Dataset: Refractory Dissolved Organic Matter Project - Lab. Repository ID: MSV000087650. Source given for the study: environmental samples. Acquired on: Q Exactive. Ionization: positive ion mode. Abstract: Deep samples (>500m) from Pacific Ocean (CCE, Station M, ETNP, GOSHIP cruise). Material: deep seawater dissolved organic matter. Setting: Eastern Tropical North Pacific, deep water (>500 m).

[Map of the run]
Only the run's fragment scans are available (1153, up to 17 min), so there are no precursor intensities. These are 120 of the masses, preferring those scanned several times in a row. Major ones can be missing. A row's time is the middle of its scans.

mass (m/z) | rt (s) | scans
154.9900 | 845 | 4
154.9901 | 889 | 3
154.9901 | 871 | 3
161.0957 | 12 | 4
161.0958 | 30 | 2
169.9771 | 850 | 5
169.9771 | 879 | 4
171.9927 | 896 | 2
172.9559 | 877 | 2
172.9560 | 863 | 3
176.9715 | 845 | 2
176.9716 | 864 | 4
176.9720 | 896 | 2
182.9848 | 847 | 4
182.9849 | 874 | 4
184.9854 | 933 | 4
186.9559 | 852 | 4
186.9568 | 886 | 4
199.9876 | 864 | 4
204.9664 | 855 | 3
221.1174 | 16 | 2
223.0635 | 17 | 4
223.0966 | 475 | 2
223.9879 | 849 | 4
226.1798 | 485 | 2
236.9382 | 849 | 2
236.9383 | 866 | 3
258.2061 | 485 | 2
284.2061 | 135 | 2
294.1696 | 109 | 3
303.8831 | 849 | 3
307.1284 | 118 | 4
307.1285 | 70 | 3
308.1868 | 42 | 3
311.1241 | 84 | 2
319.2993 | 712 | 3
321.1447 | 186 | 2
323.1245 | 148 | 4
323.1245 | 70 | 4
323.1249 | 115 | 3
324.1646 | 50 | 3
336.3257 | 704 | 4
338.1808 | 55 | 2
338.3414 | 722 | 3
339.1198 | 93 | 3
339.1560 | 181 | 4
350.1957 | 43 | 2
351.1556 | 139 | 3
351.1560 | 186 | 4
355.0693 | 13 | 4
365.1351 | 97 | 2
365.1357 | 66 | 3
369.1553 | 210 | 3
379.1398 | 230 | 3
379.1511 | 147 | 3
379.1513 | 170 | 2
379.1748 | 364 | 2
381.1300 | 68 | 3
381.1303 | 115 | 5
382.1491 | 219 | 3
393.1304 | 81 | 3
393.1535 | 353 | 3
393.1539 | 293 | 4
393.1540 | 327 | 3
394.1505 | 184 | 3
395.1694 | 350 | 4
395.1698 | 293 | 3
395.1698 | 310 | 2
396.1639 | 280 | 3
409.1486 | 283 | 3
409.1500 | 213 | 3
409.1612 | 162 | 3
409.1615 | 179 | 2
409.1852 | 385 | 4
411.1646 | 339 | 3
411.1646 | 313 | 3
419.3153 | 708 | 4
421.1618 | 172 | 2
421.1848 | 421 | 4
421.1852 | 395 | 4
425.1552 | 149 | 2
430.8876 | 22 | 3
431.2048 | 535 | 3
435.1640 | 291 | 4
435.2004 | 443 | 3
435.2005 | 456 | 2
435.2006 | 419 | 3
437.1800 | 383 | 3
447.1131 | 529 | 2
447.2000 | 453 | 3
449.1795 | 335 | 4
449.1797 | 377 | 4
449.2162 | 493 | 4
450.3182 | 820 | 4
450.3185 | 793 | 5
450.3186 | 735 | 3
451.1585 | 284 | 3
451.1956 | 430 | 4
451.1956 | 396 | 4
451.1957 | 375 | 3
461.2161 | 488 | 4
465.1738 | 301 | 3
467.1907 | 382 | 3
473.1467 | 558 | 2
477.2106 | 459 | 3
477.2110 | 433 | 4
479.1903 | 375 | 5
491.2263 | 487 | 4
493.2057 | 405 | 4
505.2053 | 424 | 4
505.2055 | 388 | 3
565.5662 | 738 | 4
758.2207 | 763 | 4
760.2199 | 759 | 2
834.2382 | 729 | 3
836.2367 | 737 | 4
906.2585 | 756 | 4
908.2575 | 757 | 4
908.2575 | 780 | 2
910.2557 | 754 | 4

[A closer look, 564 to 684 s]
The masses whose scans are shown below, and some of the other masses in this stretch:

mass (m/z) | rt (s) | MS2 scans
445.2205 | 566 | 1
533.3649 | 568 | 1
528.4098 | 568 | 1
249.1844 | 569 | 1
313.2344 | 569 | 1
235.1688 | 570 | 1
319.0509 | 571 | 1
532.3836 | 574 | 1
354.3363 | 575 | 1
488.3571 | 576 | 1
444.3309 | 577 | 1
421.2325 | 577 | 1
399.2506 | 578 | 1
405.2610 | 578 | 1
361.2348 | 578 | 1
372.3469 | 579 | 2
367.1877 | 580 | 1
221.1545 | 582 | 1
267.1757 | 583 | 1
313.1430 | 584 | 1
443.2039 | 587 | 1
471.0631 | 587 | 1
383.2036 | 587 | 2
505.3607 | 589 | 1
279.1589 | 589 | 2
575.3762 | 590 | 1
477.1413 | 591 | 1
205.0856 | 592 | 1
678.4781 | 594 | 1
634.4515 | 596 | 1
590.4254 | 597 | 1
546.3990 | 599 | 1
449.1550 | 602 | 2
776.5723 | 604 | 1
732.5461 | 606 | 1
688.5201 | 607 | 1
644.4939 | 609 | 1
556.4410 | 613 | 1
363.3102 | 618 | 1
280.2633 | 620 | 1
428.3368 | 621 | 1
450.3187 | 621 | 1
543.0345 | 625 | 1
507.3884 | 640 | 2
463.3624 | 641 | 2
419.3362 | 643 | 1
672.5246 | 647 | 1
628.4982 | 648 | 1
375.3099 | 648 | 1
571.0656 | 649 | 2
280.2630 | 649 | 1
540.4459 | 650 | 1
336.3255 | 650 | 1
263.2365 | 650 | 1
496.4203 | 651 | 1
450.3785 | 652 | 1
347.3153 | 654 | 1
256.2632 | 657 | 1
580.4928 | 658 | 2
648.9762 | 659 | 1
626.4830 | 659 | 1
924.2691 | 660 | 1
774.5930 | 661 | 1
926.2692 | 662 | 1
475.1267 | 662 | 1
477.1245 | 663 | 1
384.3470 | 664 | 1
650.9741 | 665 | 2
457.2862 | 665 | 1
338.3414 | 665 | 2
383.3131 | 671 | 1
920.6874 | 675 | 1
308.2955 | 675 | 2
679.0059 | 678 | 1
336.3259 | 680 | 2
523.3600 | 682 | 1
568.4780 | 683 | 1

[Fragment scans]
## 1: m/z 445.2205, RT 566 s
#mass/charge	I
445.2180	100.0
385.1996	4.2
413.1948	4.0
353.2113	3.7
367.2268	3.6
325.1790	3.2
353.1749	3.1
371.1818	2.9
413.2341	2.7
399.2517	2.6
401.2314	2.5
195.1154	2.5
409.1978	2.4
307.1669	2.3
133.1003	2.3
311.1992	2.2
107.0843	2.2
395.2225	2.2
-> Tentative composition C25H33O7+. Estimated probability 0.80.
Annotated peaks: 445.2180 = C25H33O7+ (precursor); 413.1948 = C24H29O6+; 409.1978 = C25H29O5+; 401.2314 = C24H33O5+; 385.1996 = C23H29O5+; 367.2268 = C24H31O3+; 325.1790 = C21H25O3+; 311.1992 = C21H27O2+; 307.1669 = C21H23O2+; 195.1154 = C15H15+; 133.1003 = C10H13+; 107.0843 = C8H11+

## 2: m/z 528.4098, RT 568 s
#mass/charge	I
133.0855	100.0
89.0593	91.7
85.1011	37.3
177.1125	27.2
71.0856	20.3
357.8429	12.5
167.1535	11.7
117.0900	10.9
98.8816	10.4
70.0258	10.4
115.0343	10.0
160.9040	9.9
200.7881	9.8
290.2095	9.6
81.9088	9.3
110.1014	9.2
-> Ion C26H58NO9+, likely [M+NH4]+ of C26H54O9; structure open. Estimated probability 0.92. Likely class: Organooxygen compounds.
Structure candidates for C26H54O9 [M+NH4]+, most likely first: CCCCCCCCCCOCCOCCOCCOCCOCCOCCOCCOCCO, p=0.47; CC(C)CCCCCCCOCCOCCOCCOCCOCCOCCOCCOCCO, p=0.08; CCCCCC(CCC)COCCOCCOCCOCCOCCOCCOCCOCCO, p=0.04; other, p=0.41
Annotated peaks: 290.2095 = C18H28NO2+; 133.0855 = C6H13O3+; 117.0900 = C6H13O2+; 89.0593 = C4H9O2+; 85.1011 = C6H13+; 71.0856 = C5H11+

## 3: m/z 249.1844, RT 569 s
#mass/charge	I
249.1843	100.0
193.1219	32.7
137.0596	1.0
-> Likely 3',5'-Bis(tert-butyl)-4'-hydroxyacetophenone, CC(=O)c1cc(C(C)(C)C)c(O)c(C(C)(C)C)c1 (C16H24O2, [M+H]+). Estimated probability 0.74.
Structure candidates for C16H24O2 [M+H]+, most likely first: 3',5'-Bis(tert-butyl)-4'-hydroxyacetophenone, CC(=O)c1cc(C(C)(C)C)c(O)c(C(C)(C)C)c1, p=0.74; 1-(3,5-ditert-butyl-2-hydroxyphenyl)ethanone, CC(=O)c1cc(C(C)(C)C)cc(C(C)(C)C)c1O, p=0.03; 7-tert-butyl-2,2,8-trimethyl-3,4-dihydrochromen-6-ol, Cc1c2c(cc(O)c1C(C)(C)C)CCC(C)(C)O2, p=0.03; other, p=0.20
Annotated peaks: 249.1843 = C16H25O2+ (precursor); 193.1219 = C12H17O2+ from *c1cc(C(C)=O)cc(C(C)(C)C)c1O

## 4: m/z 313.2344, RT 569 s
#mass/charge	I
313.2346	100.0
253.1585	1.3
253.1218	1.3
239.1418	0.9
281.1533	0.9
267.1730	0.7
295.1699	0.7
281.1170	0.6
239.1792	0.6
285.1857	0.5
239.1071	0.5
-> Tentative composition C16H34NaO4+. This ion alone may not settle the call.

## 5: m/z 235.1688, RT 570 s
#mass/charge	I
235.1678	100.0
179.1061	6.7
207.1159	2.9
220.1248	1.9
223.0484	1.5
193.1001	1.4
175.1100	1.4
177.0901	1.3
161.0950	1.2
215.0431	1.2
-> Ion C15H23O2+, likely [M+H]+ of C15H22O2; structure open. A better scan would help confirm this. Estimated probability 0.86.
Structure candidates for C15H22O2 [M+H]+, most likely first: CC12CCC3C(=C1CC(=O)O2)CCCC3(C)C, p=0.12; CC1(C)C2=CC(=O)CC(C)(C)C23CC1CC3O, p=0.03; CC(C)=CC1(C)CC2=C(CC(C)(C)CC2=O)O1, p=0.03; other, p=0.82
Annotated peaks: 235.1678 = C15H23O2+ (precursor); 179.1061 = C11H15O2+; 177.0901 = C11H13O2+; 175.1100 = C12H15O+; 161.0950 = C11H13O+

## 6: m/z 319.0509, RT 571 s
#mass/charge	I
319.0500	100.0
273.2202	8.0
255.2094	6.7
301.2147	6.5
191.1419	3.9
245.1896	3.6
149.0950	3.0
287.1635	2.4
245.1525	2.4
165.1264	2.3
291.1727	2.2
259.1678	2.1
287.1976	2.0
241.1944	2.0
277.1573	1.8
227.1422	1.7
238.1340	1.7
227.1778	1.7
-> No formula scored well. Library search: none.

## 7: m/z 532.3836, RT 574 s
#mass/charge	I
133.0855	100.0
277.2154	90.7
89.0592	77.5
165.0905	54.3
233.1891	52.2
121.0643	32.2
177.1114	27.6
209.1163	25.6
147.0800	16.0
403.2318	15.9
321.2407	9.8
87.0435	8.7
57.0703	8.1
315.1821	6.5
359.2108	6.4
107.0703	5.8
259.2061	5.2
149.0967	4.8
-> Likely CC(C)(C)CC(C)(C)c1ccc(OCCOCCOCCOCCOCCOCCOCCO)cc1 (C28H50O8, [M+NH4]+). Estimated probability 0.74. Likely class: Benzene and substituted derivatives.
Structure candidates for C28H50O8 [M+NH4]+, most likely first: CC(C)(C)CC(C)(C)c1ccc(OCCOCCOCCOCCOCCOCCOCCO)cc1, p=0.74; other, p=0.26
Annotated peaks: 403.2318 = C20H35O8+ from *c1ccc(OCCOCCOCCOCCOCCOCCOCCO)cc1; 277.2154 = C18H29O2+ from *CCOCCOc1ccc(C(C)(C)CC(C)(C)C)cc1; 233.1891 = C16H25O+ from *CCOc1ccc(C(C)(C)CC(C)(C)C)cc1; 209.1163 = C12H17O3+; 165.0905 = C10H13O2+; 147.0800 = C10H11O+; 121.0643 = C8H9O+; 107.0703 = C4H11O3+ from *OCCOCCO; 87.0435 = C4H7O2+; 57.0703 = C4H9+ from *C(C)(C)C

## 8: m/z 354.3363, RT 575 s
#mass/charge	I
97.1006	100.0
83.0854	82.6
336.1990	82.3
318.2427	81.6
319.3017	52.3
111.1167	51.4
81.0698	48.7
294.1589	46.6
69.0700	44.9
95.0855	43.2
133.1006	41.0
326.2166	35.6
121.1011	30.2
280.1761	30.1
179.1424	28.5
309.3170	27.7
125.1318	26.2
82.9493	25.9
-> Tentative composition C22H44NO2+.

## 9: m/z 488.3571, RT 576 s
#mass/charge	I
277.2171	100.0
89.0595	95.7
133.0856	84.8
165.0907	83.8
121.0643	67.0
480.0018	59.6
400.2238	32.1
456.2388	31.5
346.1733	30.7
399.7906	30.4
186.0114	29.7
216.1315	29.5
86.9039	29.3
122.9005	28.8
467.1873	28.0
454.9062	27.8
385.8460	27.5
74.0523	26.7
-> Ion formula C26H50NO7+; adduct and structure open. A better scan would help confirm this.

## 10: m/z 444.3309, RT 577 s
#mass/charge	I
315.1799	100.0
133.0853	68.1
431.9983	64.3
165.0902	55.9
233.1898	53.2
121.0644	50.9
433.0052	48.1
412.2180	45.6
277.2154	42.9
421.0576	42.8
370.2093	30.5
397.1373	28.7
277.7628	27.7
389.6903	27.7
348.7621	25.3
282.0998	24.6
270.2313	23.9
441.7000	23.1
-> Ion formula C24H46NO6+; adduct and structure open.

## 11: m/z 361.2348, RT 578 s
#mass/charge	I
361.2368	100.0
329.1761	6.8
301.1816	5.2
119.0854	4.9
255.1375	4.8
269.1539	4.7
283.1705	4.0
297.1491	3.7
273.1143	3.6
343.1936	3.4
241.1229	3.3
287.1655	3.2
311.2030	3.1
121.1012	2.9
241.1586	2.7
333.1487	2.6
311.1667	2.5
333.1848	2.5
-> Tentative composition C22H33O4+. A better scan would help confirm this.

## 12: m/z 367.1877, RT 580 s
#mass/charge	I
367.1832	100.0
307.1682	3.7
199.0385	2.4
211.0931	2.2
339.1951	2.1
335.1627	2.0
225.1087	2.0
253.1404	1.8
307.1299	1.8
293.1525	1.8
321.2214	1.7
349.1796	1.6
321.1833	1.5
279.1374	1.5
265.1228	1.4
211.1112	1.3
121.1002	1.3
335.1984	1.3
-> Low-mass fragments fit 121.1002 C9H13+. No formula scored well. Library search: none.

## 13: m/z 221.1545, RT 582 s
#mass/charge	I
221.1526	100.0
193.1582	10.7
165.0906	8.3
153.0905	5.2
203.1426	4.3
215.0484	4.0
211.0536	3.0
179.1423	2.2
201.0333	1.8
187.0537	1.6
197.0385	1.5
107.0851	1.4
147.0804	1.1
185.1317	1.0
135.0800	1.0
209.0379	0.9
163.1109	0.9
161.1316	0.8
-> Ion C14H21O2+, likely [M+H]+ of C14H20O2; structure open. Estimated probability 0.88.
Annotated peaks: 221.1526 = C14H21O2+ (precursor); 203.1426 = C14H19O+; 193.1582 = C13H21O+; 185.1317 = C14H17+; 179.1423 = C12H19O+; 165.0906 = C10H13O2+; 163.1109 = C11H15O+; 161.1316 = C12H17+; 153.0905 = C9H13O2+; 147.0804 = C10H11O+; 135.0800 = C9H11O+; 107.0851 = C8H11+

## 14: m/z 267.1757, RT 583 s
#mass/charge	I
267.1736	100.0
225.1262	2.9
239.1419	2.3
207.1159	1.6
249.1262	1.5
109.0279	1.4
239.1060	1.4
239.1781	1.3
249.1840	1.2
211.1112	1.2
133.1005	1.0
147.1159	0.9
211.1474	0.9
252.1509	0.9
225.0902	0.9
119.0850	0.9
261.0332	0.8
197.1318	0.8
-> Low-mass fragments fit 147.1159 C11H15+, 133.1005 C10H13+, 119.0850 C9H11+. No formula scored well. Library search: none.

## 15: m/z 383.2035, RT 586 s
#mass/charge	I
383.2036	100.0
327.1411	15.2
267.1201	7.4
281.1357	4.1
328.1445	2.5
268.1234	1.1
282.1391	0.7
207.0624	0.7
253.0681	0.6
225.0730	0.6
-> Likely Tributyl citrate, CCCCOC(=O)CC(O)(CC(=O)OCCCC)C(=O)OCCCC (C18H32O7, [M+Na]+). Estimated probability 0.86. Likely class: Carboxylic acids and derivatives.
Structure candidates for C18H32O7 [M+Na]+, most likely first: Tributyl citrate, CCCCOC(=O)CC(O)(CC(=O)OCCCC)C(=O)OCCCC, p=0.86; tris(2-methylpropyl) 2-hydroxypropane-1,2,3-tricarboxylate, CC(C)COC(=O)CC(O)(CC(=O)OCC(C)C)C(=O)OCC(C)C, p=0.06; other, p=0.08
Annotated peaks: 383.2036 = C18H32NaO7+ (precursor); 327.1411 = C14H24NaO7+; 281.1357 = C13H22NaO5+; 267.1201 = C12H20NaO5+; 253.0681 = C10H14NaO6+; 207.0624 = C9H12NaO4+

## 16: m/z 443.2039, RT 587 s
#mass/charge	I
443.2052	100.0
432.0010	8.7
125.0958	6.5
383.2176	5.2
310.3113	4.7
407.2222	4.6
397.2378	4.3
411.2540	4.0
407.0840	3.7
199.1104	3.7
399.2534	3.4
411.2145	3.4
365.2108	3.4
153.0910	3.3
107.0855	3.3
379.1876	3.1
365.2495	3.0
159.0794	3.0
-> Mass differences fit CH2O2 + H2O to 379.1876. Low-mass fragments fit 153.0910 C9H13O2+, 125.0958 C8H13O+, 107.0855 C8H11+. No formula scored well. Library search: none.

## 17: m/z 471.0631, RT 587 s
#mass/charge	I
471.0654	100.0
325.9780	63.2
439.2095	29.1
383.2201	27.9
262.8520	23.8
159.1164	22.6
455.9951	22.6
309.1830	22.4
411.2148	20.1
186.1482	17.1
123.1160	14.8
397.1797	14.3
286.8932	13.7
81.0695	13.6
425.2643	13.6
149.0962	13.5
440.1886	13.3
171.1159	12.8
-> Low-mass fragments fit 171.1159 C13H15+, 159.1164 C12H15+, 123.1160 C9H15+, 81.0695 C6H9+. No formula scored well. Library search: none.

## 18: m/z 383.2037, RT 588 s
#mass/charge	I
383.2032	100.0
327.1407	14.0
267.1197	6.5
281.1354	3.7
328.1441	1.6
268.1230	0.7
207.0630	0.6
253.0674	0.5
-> Likely Tributyl citrate, CCCCOC(=O)CC(O)(CC(=O)OCCCC)C(=O)OCCCC (C18H32O7, [M+Na]+). Estimated probability 0.86. Likely class: Carboxylic acids and derivatives.
Structure candidates for C18H32O7 [M+Na]+, most likely first: Tributyl citrate, CCCCOC(=O)CC(O)(CC(=O)OCCCC)C(=O)OCCCC, p=0.86; tris(2-methylpropyl) 2-hydroxypropane-1,2,3-tricarboxylate, CC(C)COC(=O)CC(O)(CC(=O)OCC(C)C)C(=O)OCC(C)C, p=0.06; other, p=0.08
Annotated peaks: 383.2032 = C18H32NaO7+ (precursor); 327.1407 = C14H24NaO7+; 281.1354 = C13H22NaO5+; 267.1197 = C12H20NaO5+

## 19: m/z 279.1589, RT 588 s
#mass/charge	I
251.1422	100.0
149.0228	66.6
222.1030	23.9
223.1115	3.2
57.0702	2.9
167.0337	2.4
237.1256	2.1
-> Ion formula C16H23O4+; adduct and structure open. A better scan would help confirm this.

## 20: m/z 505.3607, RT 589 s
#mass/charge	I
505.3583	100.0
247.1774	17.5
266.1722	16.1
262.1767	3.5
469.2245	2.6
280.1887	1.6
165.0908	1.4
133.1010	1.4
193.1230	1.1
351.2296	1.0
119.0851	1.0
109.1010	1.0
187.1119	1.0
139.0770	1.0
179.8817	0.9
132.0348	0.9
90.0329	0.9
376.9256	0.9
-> Ion C27H50N2NaO5+, likely [M+Na]+ of C27H50N2O5; structure open. Estimated probability 0.76.
Annotated peaks: 505.3583 = C27H50N2NaO5+ (precursor); 280.1887 = C16H26NO3+; 266.1722 = C13H25NNaO3+; 262.1767 = C14H25NNaO2+; 247.1774 = C13H24N2NaO+; 187.1119 = C13H15O+; 165.0908 = C10H13O2+; 133.1010 = C10H13+; 119.0851 = C9H11+; 109.1010 = C8H13+; 90.0329 = C6H4N+

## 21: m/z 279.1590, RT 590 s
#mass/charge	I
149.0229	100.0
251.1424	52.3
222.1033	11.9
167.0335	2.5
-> Ion C16H23O4+, likely [M+H]+ of C16H22O4; structure open. Estimated probability 0.97. Likely class: Benzene and substituted derivatives.
Annotated peaks: 149.0229 = C8H5O3+

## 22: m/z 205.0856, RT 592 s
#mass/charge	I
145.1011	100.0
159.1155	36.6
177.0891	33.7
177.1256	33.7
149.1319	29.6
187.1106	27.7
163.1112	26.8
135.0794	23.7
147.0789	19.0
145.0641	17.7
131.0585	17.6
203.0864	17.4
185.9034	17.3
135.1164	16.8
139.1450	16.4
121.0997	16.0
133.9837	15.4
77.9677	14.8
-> Tentative composition C12H13O3+. Possibly formed in the source.

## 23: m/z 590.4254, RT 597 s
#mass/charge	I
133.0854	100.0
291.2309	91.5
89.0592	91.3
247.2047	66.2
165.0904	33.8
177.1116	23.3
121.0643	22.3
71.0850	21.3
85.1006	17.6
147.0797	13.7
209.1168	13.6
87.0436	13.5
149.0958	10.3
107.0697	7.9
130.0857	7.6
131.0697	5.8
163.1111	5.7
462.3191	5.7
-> [M+NH4]+ of C31H56O9; a weak lead is CCCCCCCCCc1ccc(OCCOCCOCCOCCOCCOCCOCCOCCO)cc1 or something close to it. Estimated probability 0.52. Likely class: Phenol ethers.
Structure candidates for C31H56O9 [M+NH4]+, most likely first: CCCCCCCCCc1ccc(OCCOCCOCCOCCOCCOCCOCCOCCO)cc1, p=0.30; CCCCCCC(C)(C)c1ccc(OCCOCCOCCOCCOCCOCCOCCOCCO)cc1, p=0.20; other, p=0.50
Annotated peaks: 291.2309 = C19H31O2+; 247.2047 = C17H27O+; 209.1168 = C12H17O3+; 165.0904 = C10H13O2+; 163.1111 = C11H15O+; 149.0958 = C10H13O+; 147.0797 = C10H11O+; 131.0697 = C6H11O3+; 121.0643 = C8H9O+; 107.0697 = C4H11O3+; 87.0436 = C4H7O2+; 85.1006 = C6H13+; 71.0850 = C5H11+

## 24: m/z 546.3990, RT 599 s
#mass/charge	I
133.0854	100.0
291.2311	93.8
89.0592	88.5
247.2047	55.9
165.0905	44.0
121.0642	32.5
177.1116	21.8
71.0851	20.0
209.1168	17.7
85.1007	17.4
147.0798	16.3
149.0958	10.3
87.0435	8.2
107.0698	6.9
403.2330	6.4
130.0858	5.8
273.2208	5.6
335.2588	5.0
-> [M+NH4]+ of C29H52O8; a weak lead is CCCCCCCCCc1ccc(OCCOCCOCCOCCOCCOCCOCCO)cc1 or something close to it. Estimated probability 0.52. Likely class: Benzene and substituted derivatives.
Structure candidates for C29H52O8 [M+NH4]+, most likely first: CCCCCCCCCc1ccc(OCCOCCOCCOCCOCCOCCOCCO)cc1, p=0.22; CCCCCCC(C)(C)c1ccc(OCCOCCOCCOCCOCCOCCOCCO)cc1, p=0.18; other, p=0.60
Annotated peaks: 291.2311 = C19H31O2+; 273.2208 = C19H29O+; 247.2047 = C17H27O+; 209.1168 = C12H17O3+; 165.0905 = C10H13O2+; 149.0958 = C10H13O+; 147.0798 = C10H11O+; 121.0642 = C8H9O+; 107.0698 = C4H11O3+; 87.0435 = C4H7O2+; 85.1007 = C6H13+; 71.0851 = C5H11+

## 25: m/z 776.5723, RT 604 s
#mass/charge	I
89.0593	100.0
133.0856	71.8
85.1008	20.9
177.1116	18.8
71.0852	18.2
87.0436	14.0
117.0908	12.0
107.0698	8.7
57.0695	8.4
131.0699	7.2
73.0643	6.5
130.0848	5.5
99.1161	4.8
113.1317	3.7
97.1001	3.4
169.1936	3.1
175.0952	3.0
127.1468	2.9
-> Tentative composition C38H82NO14+. Estimated probability 0.50. Likely class: Organooxygen compounds.
Structure candidates for C38H78O14 [M+NH4]+, most likely first: CCCCCCCCCCCCOCCOCCOCCOCCOCCOCCOCCOCCOCCOCCOCCOCCOCCO, p=0.42; other, p=0.58
Annotated peaks: 177.1116 = C8H17O4+; 133.0856 = C6H13O3+; 131.0699 = C6H11O3+; 117.0908 = C6H13O2+; 107.0698 = C4H11O3+; 99.1161 = C7H15+; 89.0593 = C4H9O2+; 87.0436 = C4H7O2+; 85.1008 = C6H13+; 73.0643 = C4H9O+; 71.0852 = C5H11+; 57.0695 = C4H9+

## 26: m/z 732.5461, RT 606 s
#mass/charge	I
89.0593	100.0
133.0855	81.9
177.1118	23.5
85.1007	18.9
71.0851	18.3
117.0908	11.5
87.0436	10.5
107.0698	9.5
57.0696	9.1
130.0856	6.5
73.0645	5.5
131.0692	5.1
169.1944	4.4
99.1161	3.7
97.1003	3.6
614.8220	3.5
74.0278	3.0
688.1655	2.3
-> [M+NH4]+ of C36H74O13; a weak lead is CCCCCCCCCCCCOCCOCCOCCOCCOCCOCCOCCOCCOCCOCCOCCOCCO or something close to it. Estimated probability 0.52. Likely class: Organooxygen compounds.
Annotated peaks: 177.1118 = C8H17O4+; 169.1944 = C12H25+; 133.0855 = C6H13O3+; 131.0692 = C6H11O3+; 117.0908 = C6H13O2+; 107.0698 = C4H11O3+; 89.0593 = C4H9O2+; 87.0436 = C4H7O2+; 85.1007 = C6H13+; 73.0645 = C4H9O+; 71.0851 = C5H11+; 57.0696 = C4H9+

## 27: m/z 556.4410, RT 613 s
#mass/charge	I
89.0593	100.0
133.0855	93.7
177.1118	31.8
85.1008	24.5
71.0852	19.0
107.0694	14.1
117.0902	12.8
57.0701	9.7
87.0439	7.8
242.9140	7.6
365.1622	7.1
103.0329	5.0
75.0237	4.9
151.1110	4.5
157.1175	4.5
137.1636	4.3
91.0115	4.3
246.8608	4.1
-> Likely Octaethylene glycol monododecyl ether, CCCCCCCCCCCCOCCOCCOCCOCCOCCOCCOCCOCCO or a close isomer (C28H58O9, [M+NH4]+). Estimated probability 0.72. Likely class: Organooxygen compounds.
Annotated peaks: 177.1118 = C8H17O4+; 151.1110 = C10H15O+; 133.0855 = C6H13O3+; 117.0902 = C6H13O2+; 107.0694 = C4H11O3+; 89.0593 = C4H9O2+; 87.0439 = C4H7O2+; 85.1008 = C6H13+; 71.0852 = C5H11+; 57.0701 = C4H9+

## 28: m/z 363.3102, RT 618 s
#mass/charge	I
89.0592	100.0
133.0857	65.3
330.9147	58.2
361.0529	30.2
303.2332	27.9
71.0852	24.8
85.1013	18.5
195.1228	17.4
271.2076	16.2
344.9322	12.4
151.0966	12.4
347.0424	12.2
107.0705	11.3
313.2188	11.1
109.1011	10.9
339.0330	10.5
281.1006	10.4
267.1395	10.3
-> [M+H]+ of C20H42O5; a weak lead is 3,6,9,12-Tetraoxatetracosan-1-ol, CCCCCCCCCCCCOCCOCCOCCOCCO or something close to it. Estimated probability 0.57.
Structure candidates for C20H42O5 [M+H]+, most likely first: 3,6,9,12-Tetraoxatetracosan-1-ol, CCCCCCCCCCCCOCCOCCOCCOCCO, p=0.21; other, p=0.79
Annotated peaks: 195.1228 = C8H19O5+; 151.0966 = C6H15O4+; 109.1011 = C8H13+; 107.0705 = C4H11O3+; 85.1013 = C6H13+; 71.0852 = C5H11+

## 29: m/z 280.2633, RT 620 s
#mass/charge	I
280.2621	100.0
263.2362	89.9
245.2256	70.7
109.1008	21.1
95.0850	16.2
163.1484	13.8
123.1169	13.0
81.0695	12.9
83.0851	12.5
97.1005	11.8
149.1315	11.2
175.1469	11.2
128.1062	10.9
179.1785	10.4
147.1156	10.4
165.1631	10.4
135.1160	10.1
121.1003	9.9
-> Probably FA 18:2 amide, C18H33NO, as [M+H]+. Estimated probability 0.79.
Annotated peaks: 280.2621 = C18H34NO+ (precursor); 263.2362 = C18H31O+; 245.2256 = C18H29+; 179.1785 = C13H23+; 165.1631 = C12H21+; 163.1484 = C12H19+; 149.1315 = C11H17+; 147.1156 = C11H15+; 135.1160 = C10H15+; 128.1062 = C7H14NO+; 123.1169 = C9H15+; 121.1003 = C9H13+; 109.1008 = C8H13+; 97.1005 = C7H13+; 95.0850 = C7H11+; 83.0851 = C6H11+; 81.0695 = C6H9+

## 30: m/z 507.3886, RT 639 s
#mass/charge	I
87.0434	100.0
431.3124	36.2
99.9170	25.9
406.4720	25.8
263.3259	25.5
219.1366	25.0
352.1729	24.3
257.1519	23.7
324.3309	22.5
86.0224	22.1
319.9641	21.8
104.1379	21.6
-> Ion formula C27H55O8+; adduct and structure open. A better scan would help confirm this.

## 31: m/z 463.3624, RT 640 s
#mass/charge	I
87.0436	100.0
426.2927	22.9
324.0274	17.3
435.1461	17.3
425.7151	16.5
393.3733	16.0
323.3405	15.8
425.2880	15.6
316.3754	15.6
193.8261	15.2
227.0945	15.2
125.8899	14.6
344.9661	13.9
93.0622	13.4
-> Tentative composition C25H51O7+. A better scan would help confirm this.

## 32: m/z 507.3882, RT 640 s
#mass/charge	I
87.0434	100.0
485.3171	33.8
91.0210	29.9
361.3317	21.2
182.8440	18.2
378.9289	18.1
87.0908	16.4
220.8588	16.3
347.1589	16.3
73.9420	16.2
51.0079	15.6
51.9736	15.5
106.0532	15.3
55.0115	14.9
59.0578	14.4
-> Tentative composition C27H55O8+.

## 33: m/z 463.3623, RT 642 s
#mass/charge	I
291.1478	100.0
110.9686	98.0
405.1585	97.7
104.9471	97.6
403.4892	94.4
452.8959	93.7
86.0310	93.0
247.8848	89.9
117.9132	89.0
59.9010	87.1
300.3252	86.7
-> Tentative composition C25H51O7+. A better scan would help confirm this.

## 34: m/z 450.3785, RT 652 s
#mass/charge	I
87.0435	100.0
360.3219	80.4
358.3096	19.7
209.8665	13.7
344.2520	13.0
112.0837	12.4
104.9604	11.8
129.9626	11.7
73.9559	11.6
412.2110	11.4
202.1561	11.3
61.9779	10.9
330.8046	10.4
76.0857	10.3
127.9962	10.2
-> Ion C24H52NO6+, likely [M+NH4]+ of C24H48O6; structure open. A better scan would help confirm this. Estimated probability 0.92.
Structure candidates for C24H48O6 [M+NH4]+, most likely first: CCCCCCCCCCCCCCOCCOCCOCCOCCOC(C)=O (in silico), p=0.15; other, p=0.85
Annotated peaks: 87.0435 = C4H7O2+

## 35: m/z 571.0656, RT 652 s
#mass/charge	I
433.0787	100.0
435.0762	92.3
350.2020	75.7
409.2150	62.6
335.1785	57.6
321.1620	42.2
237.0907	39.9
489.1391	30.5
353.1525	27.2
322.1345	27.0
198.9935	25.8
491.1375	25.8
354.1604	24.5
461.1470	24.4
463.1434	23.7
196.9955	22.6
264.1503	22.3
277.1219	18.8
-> No formula scored well. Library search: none.

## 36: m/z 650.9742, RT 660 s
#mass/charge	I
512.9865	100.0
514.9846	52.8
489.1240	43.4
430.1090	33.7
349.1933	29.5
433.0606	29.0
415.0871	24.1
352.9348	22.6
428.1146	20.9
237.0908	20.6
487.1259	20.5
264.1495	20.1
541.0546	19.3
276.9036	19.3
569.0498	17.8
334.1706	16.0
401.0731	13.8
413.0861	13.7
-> No formula scored well. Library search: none.

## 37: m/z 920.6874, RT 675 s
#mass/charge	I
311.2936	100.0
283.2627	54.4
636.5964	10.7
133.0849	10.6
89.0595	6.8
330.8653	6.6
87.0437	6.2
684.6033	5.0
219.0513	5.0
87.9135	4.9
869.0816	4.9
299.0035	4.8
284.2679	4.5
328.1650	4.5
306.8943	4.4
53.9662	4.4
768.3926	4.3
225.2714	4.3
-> [M+NH4]+ of C46H94O16; a weak lead is CCCCCCCCCCCCCCCCOCCOCCOCCOCCOCCOCCOCCOCCOCCOCCOCCOCCOCCOCCOCCO or something close to it. Estimated probability 0.51. Likely class: Organooxygen compounds. A better scan would help confirm this.
Structure candidates for C46H94O16 [M+NH4]+, most likely first: CCCCCCCCCCCCCCCCOCCOCCOCCOCCOCCOCCOCCOCCOCCOCCOCCOCCOCCOCCOCCO, p=0.30; other, p=0.70
Annotated peaks: 311.2936 = C20H39O2+; 283.2627 = C18H35O2+; 133.0849 = C6H13O3+; 89.0595 = C4H9O2+; 87.0437 = C4H7O2+

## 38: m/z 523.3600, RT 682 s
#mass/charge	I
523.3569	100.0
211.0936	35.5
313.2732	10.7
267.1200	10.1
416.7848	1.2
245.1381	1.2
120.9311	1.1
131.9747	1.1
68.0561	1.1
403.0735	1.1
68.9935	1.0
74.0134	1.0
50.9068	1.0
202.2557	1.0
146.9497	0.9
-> Tentative composition C28H52NaO7+.
Annotated peaks: 523.3569 = C28H52NaO7+ (precursor); 313.2732 = C19H37O3+; 267.1200 = C12H20NaO5+; 211.0936 = C9H16NaO4+

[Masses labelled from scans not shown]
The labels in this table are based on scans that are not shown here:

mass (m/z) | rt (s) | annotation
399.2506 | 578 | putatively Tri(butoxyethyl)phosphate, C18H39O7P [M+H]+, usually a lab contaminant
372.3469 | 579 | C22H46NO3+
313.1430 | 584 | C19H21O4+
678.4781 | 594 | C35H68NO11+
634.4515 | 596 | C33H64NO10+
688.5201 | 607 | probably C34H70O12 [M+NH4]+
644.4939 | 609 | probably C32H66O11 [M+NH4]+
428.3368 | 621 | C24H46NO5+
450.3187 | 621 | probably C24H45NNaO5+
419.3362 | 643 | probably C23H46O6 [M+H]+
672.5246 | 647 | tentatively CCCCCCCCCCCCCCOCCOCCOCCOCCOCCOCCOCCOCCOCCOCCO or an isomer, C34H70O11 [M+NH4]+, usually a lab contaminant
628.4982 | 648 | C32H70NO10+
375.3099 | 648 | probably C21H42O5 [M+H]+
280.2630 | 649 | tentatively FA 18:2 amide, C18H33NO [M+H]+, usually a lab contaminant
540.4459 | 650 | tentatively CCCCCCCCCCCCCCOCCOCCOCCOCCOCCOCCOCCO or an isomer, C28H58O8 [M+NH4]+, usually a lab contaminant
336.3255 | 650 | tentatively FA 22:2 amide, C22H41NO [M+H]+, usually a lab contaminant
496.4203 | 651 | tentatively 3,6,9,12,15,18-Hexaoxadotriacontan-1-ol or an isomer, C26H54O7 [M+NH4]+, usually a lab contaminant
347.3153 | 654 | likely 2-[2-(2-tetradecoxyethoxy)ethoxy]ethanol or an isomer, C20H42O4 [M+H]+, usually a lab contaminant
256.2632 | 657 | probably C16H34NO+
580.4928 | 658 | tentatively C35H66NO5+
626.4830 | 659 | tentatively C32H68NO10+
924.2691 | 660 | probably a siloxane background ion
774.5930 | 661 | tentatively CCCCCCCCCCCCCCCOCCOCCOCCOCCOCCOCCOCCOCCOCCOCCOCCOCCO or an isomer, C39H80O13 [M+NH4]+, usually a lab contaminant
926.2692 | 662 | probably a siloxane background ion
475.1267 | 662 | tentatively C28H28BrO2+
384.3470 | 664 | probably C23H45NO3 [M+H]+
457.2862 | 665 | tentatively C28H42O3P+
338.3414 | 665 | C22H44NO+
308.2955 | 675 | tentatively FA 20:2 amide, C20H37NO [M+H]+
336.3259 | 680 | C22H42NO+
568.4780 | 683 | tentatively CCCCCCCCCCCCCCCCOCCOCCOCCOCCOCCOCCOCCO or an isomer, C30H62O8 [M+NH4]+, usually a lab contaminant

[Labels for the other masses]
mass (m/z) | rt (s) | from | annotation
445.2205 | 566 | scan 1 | tentatively C25H33O7+
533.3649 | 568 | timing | probably [M+Na]+ of the molecule that gives 528.4098 (C26H54O9)
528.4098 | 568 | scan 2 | probably C26H54O9 [M+NH4]+
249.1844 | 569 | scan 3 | likely 3',5'-Bis(tert-butyl)-4'-hydroxyacetophenone, C16H24O2 [M+H]+, usually a lab contaminant
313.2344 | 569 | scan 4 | tentatively C16H34NaO4+
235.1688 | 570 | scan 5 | probably C15H22O2 [M+H]+
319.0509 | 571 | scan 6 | unknown
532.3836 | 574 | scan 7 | likely CC(C)(C)CC(C)(C)c1ccc(OCCOCCOCCOCCOCCOCCOCCO)cc1, C28H50O8 [M+NH4]+, usually a lab contaminant
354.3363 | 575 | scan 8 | tentatively C22H44NO2+
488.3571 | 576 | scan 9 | probably C26H50NO7+
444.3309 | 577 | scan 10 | probably C24H46NO6+
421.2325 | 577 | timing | probably [M+Na]+ of the molecule that gives 399.2506 (putatively Tri(butoxyethyl)phosphate), usually a lab contaminant
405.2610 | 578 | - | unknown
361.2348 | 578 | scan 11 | tentatively C22H33O4+
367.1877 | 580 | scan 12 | unknown
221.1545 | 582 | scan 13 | probably C14H20O2 [M+H]+
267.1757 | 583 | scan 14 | unknown
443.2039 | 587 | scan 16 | unknown
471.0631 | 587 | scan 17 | unknown
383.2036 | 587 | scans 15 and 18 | likely Tributyl citrate, C18H32O7 [M+Na]+, usually a lab contaminant
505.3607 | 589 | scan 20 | probably C27H50N2O5 [M+Na]+
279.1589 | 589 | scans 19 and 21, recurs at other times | probably C16H22O4 [M+H]+ (perhaps background, or a peak's tail)
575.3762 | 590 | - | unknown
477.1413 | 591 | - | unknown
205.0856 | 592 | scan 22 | tentatively C12H13O3+
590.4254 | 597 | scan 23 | tentatively CCCCCCCCCc1ccc(OCCOCCOCCOCCOCCOCCOCCOCCO)cc1 or an isomer, C31H56O9 [M+NH4]+, usually a lab contaminant
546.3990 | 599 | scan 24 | tentatively CCCCCCCCCc1ccc(OCCOCCOCCOCCOCCOCCOCCO)cc1 or an isomer, C29H52O8 [M+NH4]+, usually a lab contaminant
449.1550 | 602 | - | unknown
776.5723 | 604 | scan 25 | tentatively C38H82NO14+
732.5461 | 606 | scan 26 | tentatively CCCCCCCCCCCCOCCOCCOCCOCCOCCOCCOCCOCCOCCOCCOCCOCCO or an isomer, C36H74O13 [M+NH4]+, usually a lab contaminant
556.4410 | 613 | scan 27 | likely Octaethylene glycol monododecyl ether or an isomer, C28H58O9 [M+NH4]+, usually a lab contaminant
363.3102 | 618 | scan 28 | tentatively 3,6,9,12-Tetraoxatetracosan-1-ol or an isomer, C20H42O5 [M+H]+, usually a lab contaminant
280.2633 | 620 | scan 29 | likely FA 18:2 amide, C18H33NO [M+H]+
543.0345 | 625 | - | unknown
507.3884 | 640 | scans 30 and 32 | probably C27H55O8+
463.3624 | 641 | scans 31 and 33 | tentatively C25H51O7+
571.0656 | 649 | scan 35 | unknown
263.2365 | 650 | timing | probably [M+H-NH3]+ of the molecule that gives 280.2630 (tentatively FA 18:2 amide), usually a lab contaminant
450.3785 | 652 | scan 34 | probably C24H48O6 [M+NH4]+
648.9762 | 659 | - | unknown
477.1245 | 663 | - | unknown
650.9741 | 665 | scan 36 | unknown
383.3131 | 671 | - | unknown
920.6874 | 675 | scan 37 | tentatively CCCCCCCCCCCCCCCCOCCOCCOCCOCCOCCOCCOCCOCCOCCOCCOCCOCCOCCOCCOCCO or an isomer, C46H94O16 [M+NH4]+, usually a lab contaminant
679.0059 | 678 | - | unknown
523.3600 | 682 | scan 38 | tentatively C28H52NaO7+

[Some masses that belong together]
- At 568 s, 2 masses probably come from one molecule, C26H54O9: 528.4098 [M+NH4]+ and 533.3649 [M+Na]+.
- At 578 s, 2 masses probably come from one molecule, putatively Tri(butoxyethyl)phosphate (C18H39O7P), usually a lab contaminant: 399.2506 [M+H]+ and 421.2325 [M+Na]+.
- At 649 s, 2 masses probably come from one molecule, tentatively FA 18:2 amide (C18H33NO), usually a lab contaminant: 280.2630 [M+H]+ and 263.2365 [M+H-NH3]+.